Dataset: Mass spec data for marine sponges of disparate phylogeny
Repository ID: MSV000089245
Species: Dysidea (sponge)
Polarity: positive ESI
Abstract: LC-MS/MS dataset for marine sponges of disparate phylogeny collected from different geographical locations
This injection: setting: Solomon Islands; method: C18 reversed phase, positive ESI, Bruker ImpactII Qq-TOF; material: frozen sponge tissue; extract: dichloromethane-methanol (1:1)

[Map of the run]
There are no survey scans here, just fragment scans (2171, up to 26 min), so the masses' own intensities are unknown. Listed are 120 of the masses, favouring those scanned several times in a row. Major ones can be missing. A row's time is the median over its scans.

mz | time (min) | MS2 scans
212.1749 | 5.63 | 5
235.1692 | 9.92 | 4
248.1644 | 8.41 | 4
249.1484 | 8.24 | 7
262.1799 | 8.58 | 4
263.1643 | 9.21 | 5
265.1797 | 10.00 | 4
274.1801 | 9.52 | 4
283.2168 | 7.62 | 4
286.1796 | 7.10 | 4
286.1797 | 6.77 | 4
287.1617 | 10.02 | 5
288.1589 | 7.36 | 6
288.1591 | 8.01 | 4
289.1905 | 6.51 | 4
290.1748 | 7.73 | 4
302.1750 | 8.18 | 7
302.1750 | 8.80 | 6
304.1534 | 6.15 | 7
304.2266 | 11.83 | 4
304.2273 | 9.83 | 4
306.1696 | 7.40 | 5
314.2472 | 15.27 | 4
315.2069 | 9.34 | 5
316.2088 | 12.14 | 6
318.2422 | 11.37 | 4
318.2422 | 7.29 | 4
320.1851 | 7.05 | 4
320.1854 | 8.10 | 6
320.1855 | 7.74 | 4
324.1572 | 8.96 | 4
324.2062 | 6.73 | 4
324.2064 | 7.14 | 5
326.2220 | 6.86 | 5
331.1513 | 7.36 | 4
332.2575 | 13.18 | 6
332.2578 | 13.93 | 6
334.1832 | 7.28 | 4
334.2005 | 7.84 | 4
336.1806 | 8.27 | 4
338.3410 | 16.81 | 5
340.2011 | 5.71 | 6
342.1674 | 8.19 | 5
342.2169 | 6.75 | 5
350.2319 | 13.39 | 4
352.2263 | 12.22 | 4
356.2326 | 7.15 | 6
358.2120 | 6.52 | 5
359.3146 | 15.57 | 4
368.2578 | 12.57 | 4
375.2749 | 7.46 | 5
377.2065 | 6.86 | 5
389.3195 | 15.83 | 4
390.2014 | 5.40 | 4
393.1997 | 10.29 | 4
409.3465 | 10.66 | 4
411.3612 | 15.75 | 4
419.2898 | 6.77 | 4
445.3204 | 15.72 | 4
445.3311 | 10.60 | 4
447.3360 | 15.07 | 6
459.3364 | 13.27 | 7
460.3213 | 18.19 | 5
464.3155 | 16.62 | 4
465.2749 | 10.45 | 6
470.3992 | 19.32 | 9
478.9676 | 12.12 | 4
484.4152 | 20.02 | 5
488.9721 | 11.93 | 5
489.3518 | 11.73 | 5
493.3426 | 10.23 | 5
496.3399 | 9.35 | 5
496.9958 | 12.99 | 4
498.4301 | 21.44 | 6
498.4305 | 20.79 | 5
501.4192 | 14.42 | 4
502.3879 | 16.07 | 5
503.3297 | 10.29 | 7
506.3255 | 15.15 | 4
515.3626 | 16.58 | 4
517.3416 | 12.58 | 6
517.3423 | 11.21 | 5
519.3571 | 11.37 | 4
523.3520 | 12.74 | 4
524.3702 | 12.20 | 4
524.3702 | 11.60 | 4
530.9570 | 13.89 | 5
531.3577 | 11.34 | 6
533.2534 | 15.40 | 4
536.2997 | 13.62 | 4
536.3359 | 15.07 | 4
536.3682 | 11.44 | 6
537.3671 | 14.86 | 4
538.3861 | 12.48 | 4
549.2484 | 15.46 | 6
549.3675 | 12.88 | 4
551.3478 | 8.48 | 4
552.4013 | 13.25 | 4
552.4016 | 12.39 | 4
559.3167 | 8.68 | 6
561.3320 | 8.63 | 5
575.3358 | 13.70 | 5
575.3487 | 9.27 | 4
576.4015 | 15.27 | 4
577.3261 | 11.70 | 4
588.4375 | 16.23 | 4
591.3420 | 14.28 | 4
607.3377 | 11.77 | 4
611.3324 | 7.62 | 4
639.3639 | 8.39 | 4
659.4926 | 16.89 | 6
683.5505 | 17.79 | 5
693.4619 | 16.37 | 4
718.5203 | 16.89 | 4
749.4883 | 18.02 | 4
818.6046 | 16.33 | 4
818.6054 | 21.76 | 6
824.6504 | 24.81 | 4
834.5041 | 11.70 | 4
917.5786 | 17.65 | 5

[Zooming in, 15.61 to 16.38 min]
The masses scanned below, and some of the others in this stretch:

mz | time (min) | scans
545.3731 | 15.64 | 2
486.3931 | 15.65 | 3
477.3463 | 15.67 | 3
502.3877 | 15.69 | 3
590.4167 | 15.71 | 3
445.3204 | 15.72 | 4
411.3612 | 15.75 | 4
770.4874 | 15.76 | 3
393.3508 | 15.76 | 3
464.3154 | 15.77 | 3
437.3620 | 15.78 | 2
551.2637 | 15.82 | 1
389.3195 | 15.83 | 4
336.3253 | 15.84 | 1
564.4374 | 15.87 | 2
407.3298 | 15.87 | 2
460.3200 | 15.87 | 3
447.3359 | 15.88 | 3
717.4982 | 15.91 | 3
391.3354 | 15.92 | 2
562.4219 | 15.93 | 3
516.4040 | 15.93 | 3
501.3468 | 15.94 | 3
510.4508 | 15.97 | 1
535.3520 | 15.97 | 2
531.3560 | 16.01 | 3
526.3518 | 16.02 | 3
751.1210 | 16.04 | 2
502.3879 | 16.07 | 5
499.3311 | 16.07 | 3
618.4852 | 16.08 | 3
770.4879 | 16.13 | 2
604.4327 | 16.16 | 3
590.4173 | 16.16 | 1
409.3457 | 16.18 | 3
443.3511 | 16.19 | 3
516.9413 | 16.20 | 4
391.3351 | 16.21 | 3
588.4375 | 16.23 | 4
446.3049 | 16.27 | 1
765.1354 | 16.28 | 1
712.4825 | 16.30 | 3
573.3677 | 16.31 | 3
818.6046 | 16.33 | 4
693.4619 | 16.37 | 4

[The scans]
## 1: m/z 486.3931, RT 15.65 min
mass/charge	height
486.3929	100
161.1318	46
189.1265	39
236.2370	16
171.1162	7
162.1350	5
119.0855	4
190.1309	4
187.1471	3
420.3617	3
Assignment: Tentative composition C31H52NO3+. Confidence 0.65.
Assigned peaks:
- m/z 119.0855 C9H11+
- m/z 161.1318 C12H17+
- m/z 171.1162 C13H15+
- m/z 187.1471 C14H19+
- m/z 189.1265 C13H17O+
- m/z 236.2370 C16H30N+
- m/z 420.3617 C30H46N+
- m/z 486.3929 C31H52NO3+ precursor

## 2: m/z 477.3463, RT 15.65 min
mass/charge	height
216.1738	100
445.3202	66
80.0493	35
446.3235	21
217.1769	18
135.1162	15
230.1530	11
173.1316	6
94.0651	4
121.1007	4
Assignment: Composition C31H45N2O2+; not identified further. Confidence 0.94.
Assigned peaks:
- m/z 80.0493 C5H6N+
- m/z 94.0651 C6H8N+
- m/z 173.1316 C13H17+
- m/z 216.1738 C15H22N+
- m/z 230.1530 C15H20NO+
- m/z 445.3202 C30H41N2O+ (CH4O lost)

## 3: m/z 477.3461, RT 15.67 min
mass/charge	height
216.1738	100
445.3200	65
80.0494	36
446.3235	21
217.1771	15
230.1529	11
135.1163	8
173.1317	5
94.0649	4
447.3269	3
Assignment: Composition C31H45N2O2+; not identified further. Confidence 0.94.
Assigned peaks:
- m/z 80.0494 C5H6N+
- m/z 94.0649 C6H8N+
- m/z 173.1317 C13H17+
- m/z 216.1738 C15H22N+
- m/z 230.1529 C15H20NO+
- m/z 445.3200 C30H41N2O+ (CH4O lost)

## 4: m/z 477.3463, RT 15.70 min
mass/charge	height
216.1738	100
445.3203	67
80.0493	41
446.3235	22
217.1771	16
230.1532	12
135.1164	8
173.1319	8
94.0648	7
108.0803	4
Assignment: Composition C31H45N2O2+; not identified further. Confidence 0.94.
Assigned peaks:
- m/z 80.0493 C5H6N+
- m/z 94.0648 C6H8N+
- m/z 173.1319 C13H17+
- m/z 216.1738 C15H22N+
- m/z 230.1532 C15H20NO+
- m/z 445.3203 C30H41N2O+ (CH4O lost)

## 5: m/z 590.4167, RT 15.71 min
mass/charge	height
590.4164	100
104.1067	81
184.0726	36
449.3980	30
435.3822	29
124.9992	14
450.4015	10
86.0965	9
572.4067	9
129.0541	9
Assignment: Composition C31H61NO7P+; not identified further. Confidence 0.99.
Assigned peaks:
- m/z 86.0965 C5H12N+
- m/z 104.1067 C5H14NO+
- m/z 124.9992 C2H6O4P+
- m/z 129.0541 C6H9O3+
- m/z 184.0726 C5H15NO4P+
- m/z 435.3822 C28H51O3+ (C3H10NO4P lost)
- m/z 449.3980 C29H53O3+ (C2H8NO4P lost)
- m/z 572.4067 C31H59NO6P+ (H2O lost)
- m/z 590.4164 C31H61NO7P+ precursor

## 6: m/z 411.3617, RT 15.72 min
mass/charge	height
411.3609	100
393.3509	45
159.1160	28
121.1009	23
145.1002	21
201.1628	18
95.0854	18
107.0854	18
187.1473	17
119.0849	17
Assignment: Composition C29H47O+; not identified further. Confidence 0.97. Class: Steroids and steroid derivatives.
Candidates for C29H46O [M+H]+, with the chance of each:
- C=C(C)C(CC)CCC(C)C1CCC2C3=CC=C4CC(O)CCC4(C)C3CCC21C 0.16
- not listed 0.84
Assigned peaks:
- m/z 95.0854 C7H11+
- m/z 107.0854 C8H11+
- m/z 119.0849 C9H11+
- m/z 145.1002 C11H13+
- m/z 159.1160 C12H15+
- m/z 187.1473 C14H19+
- m/z 201.1628 C15H21+
- m/z 393.3509 C29H45+ (H2O lost)
- m/z 411.3609 C29H47O+ precursor

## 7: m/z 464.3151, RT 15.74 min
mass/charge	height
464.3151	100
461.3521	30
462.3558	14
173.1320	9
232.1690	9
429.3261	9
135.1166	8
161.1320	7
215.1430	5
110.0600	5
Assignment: Likely formula C30H41NO3 ([M+H]+, ion C30H42NO3+). Confidence 0.87.
Assigned peaks:
- m/z 110.0600 C6H8NO+
- m/z 161.1320 C12H17+
- m/z 173.1320 C13H17+
- m/z 215.1430 C15H19O+
- m/z 232.1690 C15H22NO+
- m/z 464.3151 C30H42NO3+ precursor

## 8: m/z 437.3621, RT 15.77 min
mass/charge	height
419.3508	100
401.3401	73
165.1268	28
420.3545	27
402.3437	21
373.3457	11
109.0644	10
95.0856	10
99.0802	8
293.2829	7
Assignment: Likely formula C27H48O4 ([M+H]+, ion C27H49O4+). Confidence 0.91.
Assigned peaks:
- m/z 95.0856 C7H11+
- m/z 99.0802 C6H11O+
- m/z 109.0644 C7H9O+
- m/z 165.1268 C11H17O+
- m/z 293.2829 C20H37O+ (C7H12O3 lost)
- m/z 373.3457 C26H45O+ (CH2O2 + H2O lost)
- m/z 401.3401 C27H45O2+ (2 H2O lost)
- m/z 419.3508 C27H47O3+ (H2O lost)

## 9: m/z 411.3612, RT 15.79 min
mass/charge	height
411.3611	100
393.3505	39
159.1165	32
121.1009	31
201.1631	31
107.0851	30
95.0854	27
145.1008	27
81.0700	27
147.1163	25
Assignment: Composition C29H47O+; not identified further. Confidence 1.00.
Assigned peaks:
- m/z 81.0700 C6H9+
- m/z 95.0854 C7H11+
- m/z 107.0851 C8H11+
- m/z 145.1008 C11H13+
- m/z 147.1163 C11H15+
- m/z 159.1165 C12H15+
- m/z 201.1631 C15H21+
- m/z 393.3505 C29H45+ (H2O lost)
- m/z 411.3611 C29H47O+ precursor

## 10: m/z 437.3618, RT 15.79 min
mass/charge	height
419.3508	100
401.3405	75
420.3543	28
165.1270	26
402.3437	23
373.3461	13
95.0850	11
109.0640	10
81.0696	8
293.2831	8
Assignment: Likely formula C27H48O4 ([M+H]+, ion C27H49O4+). Confidence 0.91.
Assigned peaks:
- m/z 81.0696 C6H9+
- m/z 95.0850 C7H11+
- m/z 109.0640 C7H9O+
- m/z 165.1270 C11H17O+
- m/z 293.2831 C20H37O+ (C7H12O3 lost)
- m/z 373.3461 C26H45O+ (CH2O2 + H2O lost)
- m/z 401.3405 C27H45O2+ (2 H2O lost)
- m/z 419.3508 C27H47O3+ (H2O lost)

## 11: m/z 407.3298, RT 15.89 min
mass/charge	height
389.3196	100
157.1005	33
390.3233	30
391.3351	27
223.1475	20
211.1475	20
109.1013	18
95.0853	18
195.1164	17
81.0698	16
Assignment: Tentative composition C29H43O+. Confidence 0.78.
Assigned peaks:
- m/z 81.0698 C6H9+
- m/z 95.0853 C7H11+
- m/z 109.1013 C8H13+
- m/z 157.1005 C12H13+
- m/z 195.1164 C15H15+
- m/z 211.1475 C16H19+ (C13H24O lost)
- m/z 223.1475 C17H19+ (C12H24O lost)
- m/z 389.3196 C29H41+ (H2O lost)

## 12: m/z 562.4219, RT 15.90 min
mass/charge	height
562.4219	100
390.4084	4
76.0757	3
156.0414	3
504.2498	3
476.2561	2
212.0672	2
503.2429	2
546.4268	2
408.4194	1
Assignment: Candidate ion formulas, none certain: C30H61NO6P+ 0.58. The first would be C30H60NO6P as [M+H]+. If C30H61NO6P+: assigned product ions: 408.4194 C27H54NO+, 390.4084 C27H52N+, 156.0414 C3H11NO4P+, 76.0757 C3H10NO+.

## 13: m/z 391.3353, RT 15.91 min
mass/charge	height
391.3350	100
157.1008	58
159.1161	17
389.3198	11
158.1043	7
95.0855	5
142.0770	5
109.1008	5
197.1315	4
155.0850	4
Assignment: Tentative composition C29H43+. This ion alone may not settle the call. Confidence 0.55.
Assigned peaks:
- m/z 95.0855 C7H11+
- m/z 109.1008 C8H13+
- m/z 155.0850 C12H11+
- m/z 157.1008 C12H13+
- m/z 159.1161 C12H15+
- m/z 197.1315 C15H17+ (C14H26 lost)
- m/z 391.3350 C29H43+ precursor

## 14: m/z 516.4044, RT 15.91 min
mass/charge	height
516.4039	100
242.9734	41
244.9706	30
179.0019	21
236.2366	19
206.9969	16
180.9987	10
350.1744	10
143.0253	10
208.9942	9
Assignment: No confident match or formula.

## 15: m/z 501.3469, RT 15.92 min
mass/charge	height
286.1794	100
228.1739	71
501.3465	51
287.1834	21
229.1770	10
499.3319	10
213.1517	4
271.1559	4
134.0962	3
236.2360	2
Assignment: Tentative composition C33H45N2O2+. This ion alone may not settle the call. Confidence 0.76.
Assigned peaks:
- m/z 228.1739 C16H22N+
- m/z 286.1794 C18H24NO2+
- m/z 501.3465 C33H45N2O2+ precursor

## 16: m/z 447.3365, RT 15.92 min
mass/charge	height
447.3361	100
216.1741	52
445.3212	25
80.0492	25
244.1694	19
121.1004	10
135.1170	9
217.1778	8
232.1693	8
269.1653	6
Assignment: Likely formula C30H42N2O ([M+H]+, ion C30H43N2O+). Confidence 0.80.
Assigned peaks:
- m/z 80.0492 C5H6N+
- m/z 216.1741 C15H22N+
- m/z 232.1693 C15H22NO+
- m/z 244.1694 C16H22NO+
- m/z 269.1653 C17H21N2O+ (C13H22 lost)
- m/z 447.3361 C30H43N2O+ precursor

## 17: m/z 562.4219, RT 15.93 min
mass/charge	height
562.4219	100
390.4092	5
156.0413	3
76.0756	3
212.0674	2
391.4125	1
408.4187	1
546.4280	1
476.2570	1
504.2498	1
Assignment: Candidate ion formulas, none certain: C30H61NO6P+ 0.81. The first would be C30H60NO6P as [M+H]+. If C30H61NO6P+: peaks explained: 408.4187 C27H54NO+, 390.4092 C27H52N+, 212.0674 C6H15NO5P+, 156.0413 C3H11NO4P+, 76.0756 C3H10NO+.

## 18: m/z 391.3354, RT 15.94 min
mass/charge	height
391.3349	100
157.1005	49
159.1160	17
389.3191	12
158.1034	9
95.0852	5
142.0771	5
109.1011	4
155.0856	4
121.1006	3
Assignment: Tentative composition C29H43+. This ion alone may not settle the call. Confidence 0.73.
Assigned peaks:
- m/z 95.0852 C7H11+
- m/z 109.1011 C8H13+
- m/z 142.0771 C11H10+•
- m/z 155.0856 C12H11+
- m/z 157.1005 C12H13+
- m/z 159.1160 C12H15+
- m/z 391.3349 C29H43+ precursor

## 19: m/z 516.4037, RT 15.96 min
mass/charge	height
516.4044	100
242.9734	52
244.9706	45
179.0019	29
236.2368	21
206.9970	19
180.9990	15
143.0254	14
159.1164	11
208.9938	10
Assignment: By mass alone: 159.1164 C12H15+.

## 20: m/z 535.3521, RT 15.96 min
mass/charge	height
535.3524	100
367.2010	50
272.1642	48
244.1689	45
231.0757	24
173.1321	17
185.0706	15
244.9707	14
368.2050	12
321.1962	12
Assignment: Likely formula C33H46N2O4 ([M+H]+, ion C33H47N2O4+). Confidence 0.79.
Assigned peaks:
- m/z 173.1321 C13H17+
- m/z 185.0706 C11H9N2O+
- m/z 231.0757 C12H11N2O3+
- m/z 244.1689 C16H22NO+
- m/z 272.1642 C17H22NO2+
- m/z 321.1962 C21H25N2O+
- m/z 367.2010 C22H27N2O3+ (C11H20O lost)
- m/z 535.3524 C33H47N2O4+ precursor

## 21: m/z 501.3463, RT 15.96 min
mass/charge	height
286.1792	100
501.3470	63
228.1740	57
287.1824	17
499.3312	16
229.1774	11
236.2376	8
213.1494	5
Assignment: Tentative composition C33H45N2O2+. This ion alone may not settle the call. Confidence 0.75.
Assigned peaks:
- m/z 228.1740 C16H22N+
- m/z 236.2376 C16H30N+
- m/z 286.1792 C18H24NO2+
- m/z 501.3470 C33H45N2O2+ precursor

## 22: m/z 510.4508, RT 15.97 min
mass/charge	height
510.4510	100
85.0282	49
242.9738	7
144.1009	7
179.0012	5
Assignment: Composition C31H60NO4+; not identified further. Confidence 0.93.
Assigned peaks:
- m/z 85.0282 C4H5O2+
- m/z 144.1009 C7H14NO2+
- m/z 510.4510 C31H60NO4+ precursor

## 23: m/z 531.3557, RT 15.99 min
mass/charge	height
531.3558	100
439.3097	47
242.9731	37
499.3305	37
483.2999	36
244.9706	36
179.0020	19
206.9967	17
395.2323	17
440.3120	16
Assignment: Precursor loses CH4O to 499.3305.

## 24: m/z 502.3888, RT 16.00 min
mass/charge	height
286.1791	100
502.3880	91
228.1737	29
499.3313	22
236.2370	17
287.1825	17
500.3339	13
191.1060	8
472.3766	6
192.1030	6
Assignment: Tentative composition C31H52NO4+. A better scan would help confirm this. Confidence 0.82.
Assigned peaks:
- m/z 191.1060 C12H15O2+
- m/z 228.1737 C16H22N+
- m/z 236.2370 C16H30N+
- m/z 286.1791 C18H24NO2+
- m/z 472.3766 C30H50NO3+ (CH2O lost)
- m/z 502.3880 C31H52NO4+ precursor

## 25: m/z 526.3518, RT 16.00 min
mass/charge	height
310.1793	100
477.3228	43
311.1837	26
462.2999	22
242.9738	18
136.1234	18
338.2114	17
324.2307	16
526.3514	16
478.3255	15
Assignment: Likely formula C32H47NO5 ([M+H]+, ion C32H48NO5+). Confidence 0.77.
Assigned peaks:
- m/z 310.1793 C20H24NO2+
- m/z 324.2307 C19H32O4+•
- m/z 338.2114 C22H28NO2+ (C10H20O3 lost)
- m/z 462.2999 C30H40NO3+
- m/z 477.3228 C31H43NO3+•
- m/z 526.3514 C32H48NO5+ precursor

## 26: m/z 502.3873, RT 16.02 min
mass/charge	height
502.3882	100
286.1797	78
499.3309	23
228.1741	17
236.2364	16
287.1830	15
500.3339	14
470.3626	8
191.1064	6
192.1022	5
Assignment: Tentative composition C31H52NO4+. A better scan would help confirm this. Confidence 0.77.
Assigned peaks:
- m/z 191.1064 C12H15O2+
- m/z 192.1022 C11H14NO2+
- m/z 228.1741 C16H22N+
- m/z 236.2364 C16H30N+
- m/z 286.1797 C18H24NO2+
- m/z 470.3626 C30H48NO3+ (CH4O lost)
- m/z 502.3882 C31H52NO4+ precursor

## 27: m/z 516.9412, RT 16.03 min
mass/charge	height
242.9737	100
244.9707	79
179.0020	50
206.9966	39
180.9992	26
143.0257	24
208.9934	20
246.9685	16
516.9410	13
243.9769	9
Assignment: No annotation.

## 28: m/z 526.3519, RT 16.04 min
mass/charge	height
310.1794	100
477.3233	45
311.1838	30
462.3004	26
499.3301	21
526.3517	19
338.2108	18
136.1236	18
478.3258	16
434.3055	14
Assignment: Likely formula C32H47NO5 ([M+H]+, ion C32H48NO5+). Confidence 0.77.
Assigned peaks:
- m/z 310.1794 C20H24NO2+
- m/z 338.2108 C22H28NO2+ (C10H20O3 lost)
- m/z 434.3055 C29H40NO2+ (C3H8O3 lost)
- m/z 462.3004 C30H40NO3+
- m/z 477.3233 C31H43NO3+•
- m/z 499.3301 C30H45NO5+•
- m/z 526.3517 C32H48NO5+ precursor

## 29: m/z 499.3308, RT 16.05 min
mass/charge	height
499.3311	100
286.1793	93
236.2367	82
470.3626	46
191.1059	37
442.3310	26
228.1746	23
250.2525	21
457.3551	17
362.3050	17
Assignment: No confident match or formula.

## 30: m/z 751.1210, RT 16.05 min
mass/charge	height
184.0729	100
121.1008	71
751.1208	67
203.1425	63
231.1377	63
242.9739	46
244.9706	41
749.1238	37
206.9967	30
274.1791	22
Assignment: Unknown.

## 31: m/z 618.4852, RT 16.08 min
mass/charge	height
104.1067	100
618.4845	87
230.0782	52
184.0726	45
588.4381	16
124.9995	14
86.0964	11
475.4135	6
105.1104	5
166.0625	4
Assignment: Likely formula C34H68NO6P ([M+H]+, ion C34H69NO6P+). Confidence 0.93. Class: Glycerophospholipids.
Assigned peaks:
- m/z 86.0964 C5H12N+
- m/z 104.1067 C5H14NO+
- m/z 124.9995 C2H6O4P+
- m/z 166.0625 C5H13NO3P+
- m/z 184.0726 C5H15NO4P+
- m/z 230.0782 C6H17NO6P+
- m/z 475.4135 C31H55O3+
- m/z 588.4381 C32H63NO6P+ (C2H6 lost)
- m/z 618.4845 C34H69NO6P+ precursor

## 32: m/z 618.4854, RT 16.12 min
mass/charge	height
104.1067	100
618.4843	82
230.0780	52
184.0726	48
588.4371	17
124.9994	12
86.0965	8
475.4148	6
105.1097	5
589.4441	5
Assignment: Likely formula C34H68NO6P ([M+H]+, ion C34H69NO6P+). Confidence 0.93.
Assigned peaks:
- m/z 86.0965 C5H12N+
- m/z 104.1067 C5H14NO+
- m/z 124.9994 C2H6O4P+
- m/z 184.0726 C5H15NO4P+
- m/z 230.0780 C6H17NO6P+
- m/z 475.4148 C31H55O3+
- m/z 588.4371 C32H63NO6P+ (C2H6 lost)
- m/z 618.4843 C34H69NO6P+ precursor

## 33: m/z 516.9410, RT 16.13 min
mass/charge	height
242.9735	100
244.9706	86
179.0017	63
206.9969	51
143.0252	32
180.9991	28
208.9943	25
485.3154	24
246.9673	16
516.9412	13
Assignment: No confident match or formula.

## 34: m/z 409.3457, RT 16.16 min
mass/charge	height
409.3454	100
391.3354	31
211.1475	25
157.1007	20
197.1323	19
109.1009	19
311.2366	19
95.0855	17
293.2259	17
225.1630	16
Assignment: Tentative composition C29H45O+. Confidence 0.81. Class: Steroids and steroid derivatives.
Assigned peaks:
- m/z 95.0855 C7H11+
- m/z 109.1009 C8H13+
- m/z 157.1007 C12H13+
- m/z 197.1323 C15H17+
- m/z 211.1475 C16H19+ (C13H26O lost)
- m/z 225.1630 C17H21+ (C12H24O lost)
- m/z 293.2259 C22H29+ (C7H16O lost)
- m/z 311.2366 C22H31O+ (C7H14 lost)
- m/z 391.3354 C29H43+ (H2O lost)
- m/z 409.3454 C29H45O+ precursor

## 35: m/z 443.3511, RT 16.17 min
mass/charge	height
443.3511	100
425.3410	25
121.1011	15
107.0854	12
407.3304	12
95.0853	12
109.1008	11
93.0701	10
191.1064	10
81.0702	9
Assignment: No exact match. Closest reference: Ergosterol peroxide, CC(C)C(C)C=CC(C)C1CCC2C1(C)CCC1C23C=CC2(CC(O)CCC12C)OO3 ([M+H]+ 429.3363), shifted by +14.0157 (+CH2). Formula C29H46O3, [M+H]+. Suggests one more CH2 (methylated form or homolog). Treat the relationship as a lead only.
Assigned peaks:
- m/z 81.0702 C6H9+
- m/z 93.0701 C7H9+
- m/z 95.0853 C7H11+
- m/z 107.0854 C8H11+
- m/z 109.1008 C8H13+
- m/z 191.1064 C12H15O2+
- m/z 407.3304 C29H43O+ (2 H2O lost)
- m/z 425.3410 C29H45O2+ (H2O lost)
- m/z 443.3511 C29H47O3+ precursor

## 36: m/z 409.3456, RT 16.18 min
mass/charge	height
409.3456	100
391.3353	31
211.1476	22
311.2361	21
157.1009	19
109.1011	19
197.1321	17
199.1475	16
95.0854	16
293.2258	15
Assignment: Tentative composition C29H45O+. Confidence 0.81. Class: Steroids and steroid derivatives.
Assigned peaks:
- m/z 95.0854 C7H11+
- m/z 109.1011 C8H13+
- m/z 157.1009 C12H13+
- m/z 197.1321 C15H17+
- m/z 199.1475 C15H19+
- m/z 211.1476 C16H19+ (C13H26O lost)
- m/z 293.2258 C22H29+ (C7H16O lost)
- m/z 311.2361 C22H31O+ (C7H14 lost)
- m/z 391.3353 C29H43+ (H2O lost)
- m/z 409.3456 C29H45O+ precursor

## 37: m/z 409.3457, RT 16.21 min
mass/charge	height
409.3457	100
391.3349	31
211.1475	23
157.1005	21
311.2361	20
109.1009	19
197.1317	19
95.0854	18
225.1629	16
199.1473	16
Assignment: Tentative composition C29H45O+. Confidence 0.81.
Assigned peaks:
- m/z 95.0854 C7H11+
- m/z 109.1009 C8H13+
- m/z 157.1005 C12H13+
- m/z 197.1317 C15H17+
- m/z 199.1473 C15H19+
- m/z 211.1475 C16H19+ (C13H26O lost)
- m/z 225.1629 C17H21+ (C12H24O lost)
- m/z 311.2361 C22H31O+ (C7H14 lost)
- m/z 391.3349 C29H43+ (H2O lost)
- m/z 409.3457 C29H45O+ precursor

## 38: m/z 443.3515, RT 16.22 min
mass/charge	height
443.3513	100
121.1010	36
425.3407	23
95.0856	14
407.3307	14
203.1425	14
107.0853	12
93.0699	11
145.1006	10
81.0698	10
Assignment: Level 3: related to the [M+H]+ ion of Ergosterol peroxide, CC(C)C(C)C=CC(C)C1CCC2C1(C)CCC1C23C=CC2(CC(O)CCC12C)OO3, with +CH2 (+14.0157 Da). So [M+H]+ of C29H46O3. The formula is firmer than the structure.
Assigned peaks:
- m/z 81.0698 C6H9+
- m/z 93.0699 C7H9+
- m/z 95.0856 C7H11+
- m/z 107.0853 C8H11+
- m/z 145.1006 C11H13+
- m/z 203.1425 C14H19O+
- m/z 407.3307 C29H43O+ (2 H2O lost)
- m/z 425.3407 C29H45O2+ (H2O lost)
- m/z 443.3513 C29H47O3+ precursor

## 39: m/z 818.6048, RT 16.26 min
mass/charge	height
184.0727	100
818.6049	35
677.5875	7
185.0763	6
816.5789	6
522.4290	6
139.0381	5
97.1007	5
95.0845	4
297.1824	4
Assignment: Composition C48H85NO7P+; not identified further. Confidence 0.96. Class: Glycerophospholipids.
Assigned peaks:
- m/z 95.0845 C7H11+
- m/z 97.1007 C7H13+
- m/z 139.0381 C7H7O3+
- m/z 184.0727 C5H15NO4P+
- m/z 677.5875 C46H77O3+ (C2H8NO4P lost)
- m/z 818.6049 C48H85NO7P+ precursor

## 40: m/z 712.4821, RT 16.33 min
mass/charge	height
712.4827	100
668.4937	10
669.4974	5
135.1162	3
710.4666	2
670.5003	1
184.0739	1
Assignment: Precursor loses CO2 to 668.4937.

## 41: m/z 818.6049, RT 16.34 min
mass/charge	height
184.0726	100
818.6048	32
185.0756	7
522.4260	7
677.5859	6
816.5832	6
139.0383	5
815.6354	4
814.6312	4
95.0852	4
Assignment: Composition C48H85NO7P+; not identified further. Confidence 0.96.
Assigned peaks:
- m/z 139.0383 C7H7O3+
- m/z 184.0726 C5H15NO4P+
- m/z 522.4260 C28H61NO5P+
- m/z 677.5859 C46H77O3+ (C2H8NO4P lost)
- m/z 818.6048 C48H85NO7P+ precursor

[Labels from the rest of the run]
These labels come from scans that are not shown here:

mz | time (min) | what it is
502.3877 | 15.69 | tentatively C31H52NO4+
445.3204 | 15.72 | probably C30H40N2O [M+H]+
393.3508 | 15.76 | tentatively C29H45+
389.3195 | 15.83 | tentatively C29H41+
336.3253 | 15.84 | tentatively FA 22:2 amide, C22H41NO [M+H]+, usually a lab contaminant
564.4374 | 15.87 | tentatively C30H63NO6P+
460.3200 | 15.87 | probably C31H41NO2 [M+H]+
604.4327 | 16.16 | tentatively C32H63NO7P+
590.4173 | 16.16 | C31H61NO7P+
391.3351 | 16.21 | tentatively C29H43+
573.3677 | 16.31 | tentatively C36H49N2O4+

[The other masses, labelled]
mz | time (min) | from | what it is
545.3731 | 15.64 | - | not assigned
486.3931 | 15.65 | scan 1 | tentatively C31H52NO3+
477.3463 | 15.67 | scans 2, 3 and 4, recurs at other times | C31H45N2O2+ (perhaps background, or a peak's tail)
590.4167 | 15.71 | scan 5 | C31H61NO7P+
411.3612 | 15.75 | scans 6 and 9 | C29H47O+
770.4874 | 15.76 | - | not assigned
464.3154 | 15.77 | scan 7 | probably C30H41NO3 [M+H]+
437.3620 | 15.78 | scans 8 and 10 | probably C27H48O4 [M+H]+
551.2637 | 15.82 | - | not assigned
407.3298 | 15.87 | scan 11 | tentatively C29H43O+
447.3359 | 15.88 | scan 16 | probably C30H42N2O [M+H]+
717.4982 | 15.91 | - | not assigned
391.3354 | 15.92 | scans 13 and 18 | tentatively C29H43+
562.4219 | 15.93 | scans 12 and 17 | not assigned
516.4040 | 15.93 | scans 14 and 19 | not assigned
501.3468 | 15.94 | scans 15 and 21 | tentatively C33H45N2O2+
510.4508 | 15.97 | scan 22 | C31H60NO4+
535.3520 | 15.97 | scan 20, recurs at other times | probably C33H46N2O4 [M+H]+ (perhaps background, or a peak's tail)
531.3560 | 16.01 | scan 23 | not assigned
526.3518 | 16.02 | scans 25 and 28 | probably C32H47NO5 [M+H]+
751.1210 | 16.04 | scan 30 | not assigned
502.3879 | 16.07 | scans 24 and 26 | tentatively C31H52NO4+
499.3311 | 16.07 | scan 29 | not assigned
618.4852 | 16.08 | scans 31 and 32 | probably C34H68NO6P [M+H]+
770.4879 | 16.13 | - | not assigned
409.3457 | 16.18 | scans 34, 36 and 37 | tentatively C29H45O+
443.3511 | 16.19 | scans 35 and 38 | probably C29H46O3 [M+H]+
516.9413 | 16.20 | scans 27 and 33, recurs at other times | not assigned (perhaps background, or a peak's tail)
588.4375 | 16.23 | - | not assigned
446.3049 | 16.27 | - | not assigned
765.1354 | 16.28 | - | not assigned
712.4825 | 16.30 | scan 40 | not assigned
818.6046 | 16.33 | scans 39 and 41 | C48H85NO7P+
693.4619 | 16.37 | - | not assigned